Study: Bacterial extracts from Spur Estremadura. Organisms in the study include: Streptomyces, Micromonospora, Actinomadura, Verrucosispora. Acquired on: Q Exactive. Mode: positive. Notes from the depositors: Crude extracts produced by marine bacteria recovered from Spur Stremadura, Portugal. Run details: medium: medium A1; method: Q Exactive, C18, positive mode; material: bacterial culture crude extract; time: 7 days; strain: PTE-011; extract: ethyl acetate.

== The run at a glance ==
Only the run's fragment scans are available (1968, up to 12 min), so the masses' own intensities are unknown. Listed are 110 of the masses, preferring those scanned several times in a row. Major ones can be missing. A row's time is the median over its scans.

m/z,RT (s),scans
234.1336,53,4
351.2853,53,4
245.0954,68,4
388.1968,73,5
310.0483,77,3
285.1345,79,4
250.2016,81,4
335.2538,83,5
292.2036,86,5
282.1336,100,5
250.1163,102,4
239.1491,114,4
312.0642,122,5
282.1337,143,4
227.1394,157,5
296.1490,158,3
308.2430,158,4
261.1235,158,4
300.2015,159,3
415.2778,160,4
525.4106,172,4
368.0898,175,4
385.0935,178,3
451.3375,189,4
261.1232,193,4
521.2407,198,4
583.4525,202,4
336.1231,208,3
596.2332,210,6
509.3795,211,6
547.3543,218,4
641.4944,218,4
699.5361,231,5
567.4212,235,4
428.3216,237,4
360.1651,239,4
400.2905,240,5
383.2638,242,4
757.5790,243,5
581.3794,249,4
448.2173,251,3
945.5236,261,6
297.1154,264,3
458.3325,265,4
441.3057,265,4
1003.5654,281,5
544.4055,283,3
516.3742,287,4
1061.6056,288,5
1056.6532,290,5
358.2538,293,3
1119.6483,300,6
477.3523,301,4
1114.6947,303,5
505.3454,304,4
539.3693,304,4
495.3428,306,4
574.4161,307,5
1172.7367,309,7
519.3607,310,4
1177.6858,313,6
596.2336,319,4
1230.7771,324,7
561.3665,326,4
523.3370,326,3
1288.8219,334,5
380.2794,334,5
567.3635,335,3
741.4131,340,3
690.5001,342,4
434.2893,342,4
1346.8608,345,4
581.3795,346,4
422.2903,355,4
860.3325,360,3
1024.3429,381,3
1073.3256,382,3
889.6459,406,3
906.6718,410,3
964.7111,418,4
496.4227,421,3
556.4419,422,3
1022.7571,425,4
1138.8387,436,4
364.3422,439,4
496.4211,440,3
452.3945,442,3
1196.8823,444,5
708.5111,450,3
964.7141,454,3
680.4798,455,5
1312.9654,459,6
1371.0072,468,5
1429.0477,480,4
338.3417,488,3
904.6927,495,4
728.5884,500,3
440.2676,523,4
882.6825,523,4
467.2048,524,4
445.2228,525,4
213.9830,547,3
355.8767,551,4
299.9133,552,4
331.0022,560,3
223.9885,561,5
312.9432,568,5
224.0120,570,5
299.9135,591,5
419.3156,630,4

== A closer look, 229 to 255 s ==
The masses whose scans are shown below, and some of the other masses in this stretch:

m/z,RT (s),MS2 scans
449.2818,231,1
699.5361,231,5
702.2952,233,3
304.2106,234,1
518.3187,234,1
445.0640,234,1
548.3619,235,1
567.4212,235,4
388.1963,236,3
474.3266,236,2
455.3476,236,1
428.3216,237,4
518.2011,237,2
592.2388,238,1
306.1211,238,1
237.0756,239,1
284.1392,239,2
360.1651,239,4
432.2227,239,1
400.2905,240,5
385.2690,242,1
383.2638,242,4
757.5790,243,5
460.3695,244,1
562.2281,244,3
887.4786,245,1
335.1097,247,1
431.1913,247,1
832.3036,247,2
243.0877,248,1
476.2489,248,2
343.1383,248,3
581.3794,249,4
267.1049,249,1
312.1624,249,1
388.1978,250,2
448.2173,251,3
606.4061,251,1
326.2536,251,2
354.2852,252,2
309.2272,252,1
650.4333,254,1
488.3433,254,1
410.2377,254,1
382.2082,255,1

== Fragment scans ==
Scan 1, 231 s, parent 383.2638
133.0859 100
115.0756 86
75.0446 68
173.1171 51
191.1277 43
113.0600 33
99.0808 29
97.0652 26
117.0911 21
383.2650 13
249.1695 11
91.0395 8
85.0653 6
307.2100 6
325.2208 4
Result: Assigned product ions: 173.1171 C9H17O3+, 133.0859 C6H13O3+, 115.0756 C6H11O2+, 75.0446 C3H7O2+. Likely formula C18H38O8 ([M+H]+, ion C18H39O8+). (p = 0.95) Likely class: Organooxygen compounds.

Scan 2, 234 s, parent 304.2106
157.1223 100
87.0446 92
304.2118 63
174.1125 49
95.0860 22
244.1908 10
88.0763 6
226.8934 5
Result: Small ions: 95.0860 C7H11+, 88.0763 C4H10NO+, 87.0446 C4H7O2+.

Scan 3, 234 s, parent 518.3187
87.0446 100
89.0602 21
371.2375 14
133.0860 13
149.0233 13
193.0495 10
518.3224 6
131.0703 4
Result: Assigned ions: 89.0602 C4H9O2+, 87.0446 C4H7O2+. Likely formula C22H44O12 ([M+NH4]+, ion C22H48NO12+). (p = 0.97). Likely class: Carboxylic acids and derivatives.
Possible structures for C22H44O12 [M+NH4]+ (probability):
- CC(=O)OCCOCCOCCOCCOCCOCCOCCOCCOCCOCCO (in silico) 21%
- COC(=O)CCOCCOCCOCCOCCOCCOCCOCCOCCOCCO 3%
- other 76%

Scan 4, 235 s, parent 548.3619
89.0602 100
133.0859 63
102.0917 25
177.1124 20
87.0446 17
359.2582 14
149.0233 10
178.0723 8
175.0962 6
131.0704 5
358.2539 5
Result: Composition C24H54NO12+; not identified further. (p = 0.97) Likely class: Organooxygen compounds.

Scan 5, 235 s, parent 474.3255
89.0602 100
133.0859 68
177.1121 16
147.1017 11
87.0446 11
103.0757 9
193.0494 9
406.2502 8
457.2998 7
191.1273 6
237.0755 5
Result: Assigned product ions: 177.1121 C8H17O4+, 147.1017 C7H15O3+, 133.0859 C6H13O3+, 103.0757 C5H11O2+, 89.0602 C4H9O2+, 87.0446 C4H7O2+. Likely formula C21H44O10 ([M+NH4]+, ion C21H48NO10+). (p = 0.96). Likely class: Organooxygen compounds.
Possible structures for C21H44O10 [M+NH4]+ (probability):
- CCOCCOCCOCCOCCOCCOCCOCCOCCOCCOC 12%
- other 88%

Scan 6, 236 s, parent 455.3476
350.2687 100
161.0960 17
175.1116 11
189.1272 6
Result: Likely 2,6-bis[[bis(2-hydroxyethyl)amino]methyl]-4-nonylphenol, CCCCCCCCCc1cc(CN(CCO)CCO)c(O)c(CN(CCO)CCO)c1 (C25H46N2O5, [M+H]+). (p = 0.80). Likely class: Phenols.
Possible structures for C25H46N2O5 [M+H]+ (probability):
- 2,6-bis[[bis(2-hydroxyethyl)amino]methyl]-4-nonylphenol, CCCCCCCCCc1cc(CN(CCO)CCO)c(O)c(CN(CCO)CCO)c1 80%
- other 20%

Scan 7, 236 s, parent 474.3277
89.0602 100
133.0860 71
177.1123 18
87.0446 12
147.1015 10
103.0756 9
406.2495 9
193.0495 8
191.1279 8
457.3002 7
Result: Likely formula C21H44O10 ([M+NH4]+, ion C21H48NO10+). (p = 0.96). Likely class: Organooxygen compounds.
Possible structures for C21H44O10 [M+NH4]+ (probability):
- CCOCCOCCOCCOCCOCCOCCOCCOCCOCCOC 12%
- other 88%

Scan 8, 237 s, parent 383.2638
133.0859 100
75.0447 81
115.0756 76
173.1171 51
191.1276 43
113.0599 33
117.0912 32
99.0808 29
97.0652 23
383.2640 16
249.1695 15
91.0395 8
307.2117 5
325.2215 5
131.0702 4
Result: Likely formula C18H38O8 ([M+H]+, ion C18H39O8+). (p = 0.95) Likely class: Organooxygen compounds.

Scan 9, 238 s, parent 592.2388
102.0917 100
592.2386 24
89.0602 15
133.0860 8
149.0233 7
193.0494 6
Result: Best ion formula, uncertain: C29H38NO12+. (p = 0.50)

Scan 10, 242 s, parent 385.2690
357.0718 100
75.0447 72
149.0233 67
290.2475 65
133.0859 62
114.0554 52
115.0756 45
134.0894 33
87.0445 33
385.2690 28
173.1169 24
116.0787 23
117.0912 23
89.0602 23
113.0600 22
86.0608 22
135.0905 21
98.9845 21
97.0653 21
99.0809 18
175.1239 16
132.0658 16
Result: Small ions: 117.0912 C6H13O2+, 115.0756 C6H11O2+, 114.0554 C5H8NO2+, 87.0445 C4H7O2+, 75.0447 C3H7O2+.

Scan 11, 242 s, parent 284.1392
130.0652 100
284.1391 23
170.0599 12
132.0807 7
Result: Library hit: cyclo(L-Trp-L-Pro); C16H17N3O2; [M+H]+; O=C1NC(Cc2c[nH]c3ccccc23)C(=O)N2CCCC12. (Carboxylic acids and derivatives)

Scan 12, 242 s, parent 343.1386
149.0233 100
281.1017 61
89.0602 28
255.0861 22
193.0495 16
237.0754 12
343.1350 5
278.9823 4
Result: Peaks explained: 281.1017 C14H17O6+, 255.0861 C12H15O6+, 237.0754 C12H13O5+, 193.0495 C10H9O4+, 149.0233 C8H5O3+, 89.0602 C4H9O2+. Likely formula C16H22O8 ([M+H]+, ion C16H23O8+). (p = 0.95). Likely class: Benzene and substituted derivatives.
Possible structures for C16H22O8 [M+H]+ (probability):
- bis[2-(2-hydroxyethoxy)ethyl] benzene-1,3-dicarboxylate, O=C(OCCOCCO)c1cccc(C(=O)OCCOCCO)c1 11%
- bis[2-(2-hydroxyethoxy)ethyl] benzene-1,4-dicarboxylate, O=C(OCCOCCO)c1ccc(C(=O)OCCOCCO)cc1 10%
- other 79%

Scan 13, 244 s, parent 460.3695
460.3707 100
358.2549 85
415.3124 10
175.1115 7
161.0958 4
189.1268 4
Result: Ranked ion formulas (unconfirmed): C31H46N3+ 0.41. Precursor loses C2H7N to 415.3124.

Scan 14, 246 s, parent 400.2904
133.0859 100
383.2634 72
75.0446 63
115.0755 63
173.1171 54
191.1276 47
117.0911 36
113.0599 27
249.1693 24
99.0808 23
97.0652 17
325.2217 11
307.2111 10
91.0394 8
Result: This mass peaks at the same time as that of scan 1, and together they fit one molecule, C18H38O8, as [M+H]+ there and [M+NH4]+ here. The ion is then C18H42NO8+.

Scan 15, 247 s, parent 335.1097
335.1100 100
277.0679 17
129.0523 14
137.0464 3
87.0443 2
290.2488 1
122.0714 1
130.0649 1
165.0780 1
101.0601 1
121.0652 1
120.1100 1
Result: Assigned ions: 277.0679 C12H14NaO6+, 129.0523 C4H10NaO3+, 87.0443 C4H7O2+. Likely formula C15H20O7 ([M+Na]+, ion C15H20NaO7+). (p = 0.95).
Possible structures for C15H20O7 [M+Na]+ (probability):
- COCCOC(=O)c1ccccc1C(=O)OCCOCCO (in silico) 10%
- CC(O)COC(=O)c1ccccc1C(=O)OCCOCCO (in silico) 3%
- other 87%

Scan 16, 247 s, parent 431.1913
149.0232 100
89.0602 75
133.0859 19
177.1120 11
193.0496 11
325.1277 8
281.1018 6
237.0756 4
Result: Assigned ions: 177.1120 C8H17O4+, 149.0232 C8H5O3+, 133.0859 C6H13O3+, 89.0602 C4H9O2+. Likely formula C20H30O10 ([M+H]+, ion C20H31O10+). (p = 0.99). Likely class: Benzene and substituted derivatives.
Possible structures for C20H30O10 [M+H]+ (probability):
- O=C(OCCOCCOCCO)c1ccccc1C(=O)OCCOCCOCCO 45%
- O=C(OCCOCCO)c1ccccc1C(=O)OCCOCCOCCOCCO (in silico) 5%
- other 50%

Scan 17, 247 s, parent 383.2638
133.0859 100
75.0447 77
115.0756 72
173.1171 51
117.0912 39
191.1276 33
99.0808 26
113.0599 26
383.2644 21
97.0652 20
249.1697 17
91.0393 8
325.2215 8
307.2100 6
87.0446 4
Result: Likely formula C18H38O8 ([M+H]+, ion C18H39O8+). (p = 0.95) Likely class: Organooxygen compounds.

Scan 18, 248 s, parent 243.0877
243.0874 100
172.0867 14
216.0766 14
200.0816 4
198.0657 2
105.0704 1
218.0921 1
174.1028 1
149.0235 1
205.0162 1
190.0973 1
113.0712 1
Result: Neutral formula C12H10N4O2 ([M+H]+); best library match lumichrome, SMILES n1c(O)nc(O)c2nc3cc(C)c(C)cc3nc12.

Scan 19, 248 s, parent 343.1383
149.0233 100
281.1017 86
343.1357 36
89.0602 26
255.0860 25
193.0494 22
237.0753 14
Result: Fragments: 281.1017 C14H17O6+, 255.0860 C12H15O6+, 237.0753 C12H13O5+, 193.0494 C10H9O4+, 149.0233 C8H5O3+, 89.0602 C4H9O2+. Likely formula C16H22O8 ([M+H]+, ion C16H23O8+). (p = 0.97). Likely class: Benzene and substituted derivatives.
Possible structures for C16H22O8 [M+H]+ (probability):
- bis[2-(2-hydroxyethoxy)ethyl] benzene-1,3-dicarboxylate, O=C(OCCOCCO)c1cccc(C(=O)OCCOCCO)c1 11%
- bis[2-(2-hydroxyethoxy)ethyl] benzene-1,4-dicarboxylate, O=C(OCCOCCO)c1ccc(C(=O)OCCOCCO)cc1 10%
- other 79%

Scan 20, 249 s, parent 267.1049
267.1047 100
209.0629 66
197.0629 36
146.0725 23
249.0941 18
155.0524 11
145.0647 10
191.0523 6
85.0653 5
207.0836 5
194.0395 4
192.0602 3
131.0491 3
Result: Fragment formulas: 249.0941 C14H17O2S+, 209.0629 C11H13O2S+, 197.0629 C10H13O2S+. Best ion formula, uncertain: C14H19O3S+. (p = 0.78)

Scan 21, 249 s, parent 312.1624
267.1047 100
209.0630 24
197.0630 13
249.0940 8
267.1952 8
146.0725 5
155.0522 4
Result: Ranked ion formulas (unconfirmed): C16H26NO3S+ 0.86. Top candidate: [M+H]+ of C16H25NO3S. If C16H26NO3S+: assigned product ions: 267.1047 C14H19O3S+, 209.0630 C11H13O2S+, 197.0630 C10H13O2S+. Precursor loses C2H7N to 267.1047.

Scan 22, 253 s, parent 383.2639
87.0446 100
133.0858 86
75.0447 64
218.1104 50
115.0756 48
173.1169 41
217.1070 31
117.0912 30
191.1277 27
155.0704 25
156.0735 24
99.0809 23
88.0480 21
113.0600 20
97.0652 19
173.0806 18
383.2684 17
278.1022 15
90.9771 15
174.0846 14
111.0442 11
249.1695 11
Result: Likely formula C18H38O8 ([M+H]+, ion C18H39O8+). (p = 0.86)

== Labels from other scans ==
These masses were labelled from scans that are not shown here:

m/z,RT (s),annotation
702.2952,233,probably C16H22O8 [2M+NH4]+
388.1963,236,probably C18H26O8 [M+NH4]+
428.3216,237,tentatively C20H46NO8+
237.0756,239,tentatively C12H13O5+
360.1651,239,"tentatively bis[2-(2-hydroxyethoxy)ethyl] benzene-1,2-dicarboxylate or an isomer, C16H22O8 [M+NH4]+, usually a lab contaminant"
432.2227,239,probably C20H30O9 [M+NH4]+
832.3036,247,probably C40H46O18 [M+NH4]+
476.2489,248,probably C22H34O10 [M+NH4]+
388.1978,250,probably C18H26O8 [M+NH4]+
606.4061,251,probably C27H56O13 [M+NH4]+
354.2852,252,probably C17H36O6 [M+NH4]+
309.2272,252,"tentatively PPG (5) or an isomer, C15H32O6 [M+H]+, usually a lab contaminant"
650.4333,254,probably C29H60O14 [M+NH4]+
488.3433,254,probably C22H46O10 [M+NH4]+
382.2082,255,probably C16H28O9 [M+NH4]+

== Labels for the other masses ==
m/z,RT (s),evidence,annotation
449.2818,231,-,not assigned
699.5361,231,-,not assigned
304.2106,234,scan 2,not assigned
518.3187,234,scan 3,probably C22H44O12 [M+NH4]+
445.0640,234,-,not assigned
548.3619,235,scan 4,C24H54NO12+
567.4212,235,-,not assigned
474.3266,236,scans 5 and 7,probably C21H44O10 [M+NH4]+
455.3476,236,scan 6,"likely 2,6-bis[[bis(2-hydroxyethyl)amino]methyl]-4-nonylphenol, C25H46N2O5 [M+H]+"
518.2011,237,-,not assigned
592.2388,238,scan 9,tentatively C29H38NO12+
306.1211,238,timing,probably [M+Na]+ of the molecule that gives 284.1392 (putatively cyclo(L-Trp-L-Pro))
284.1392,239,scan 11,"putatively cyclo(L-Trp-L-Pro), C16H17N3O2 [M+H]+"
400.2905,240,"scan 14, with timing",probably [M+NH4]+ of the molecule that gives 383.2638 (C18H38O8)
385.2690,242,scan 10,not assigned
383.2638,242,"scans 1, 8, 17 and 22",probably C18H38O8 [M+H]+
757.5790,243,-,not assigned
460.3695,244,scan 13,not assigned
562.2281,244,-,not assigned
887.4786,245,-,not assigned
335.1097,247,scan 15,probably C15H20O7 [M+Na]+
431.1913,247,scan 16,probably C20H30O10 [M+H]+
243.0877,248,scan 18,"putatively lumichrome, C12H10N4O2 [M+H]+"
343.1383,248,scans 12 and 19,probably C16H22O8 [M+H]+
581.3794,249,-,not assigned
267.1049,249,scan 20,tentatively C14H19O3S+
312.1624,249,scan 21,not assigned
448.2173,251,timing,probably [M+NH4]+ of the molecule that gives 431.1913 (C20H30O10)
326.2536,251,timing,"probably [M+NH4]+ of the molecule that gives 309.2272 (tentatively PPG (5) or an isomer), usually a lab contaminant"
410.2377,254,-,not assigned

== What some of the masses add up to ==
- At 239 s, 2 masses probably come from one molecule, putatively cyclo(L-Trp-L-Pro) (C16H17N3O2): 284.1392 [M+H]+ and 306.1211 [M+Na]+.
- At 242 s, 2 masses probably come from one molecule, C18H38O8: 383.2638 [M+H]+ and 400.2905 [M+NH4]+.
- At 247 s, 2 masses probably come from one molecule, C20H30O10: 431.1913 [M+H]+ and 448.2173 [M+NH4]+.
- At 252 s, 2 masses probably come from one molecule, tentatively PPG (5) or an isomer (C15H32O6), usually a lab contaminant: 309.2272 [M+H]+ and 326.2536 [M+NH4]+.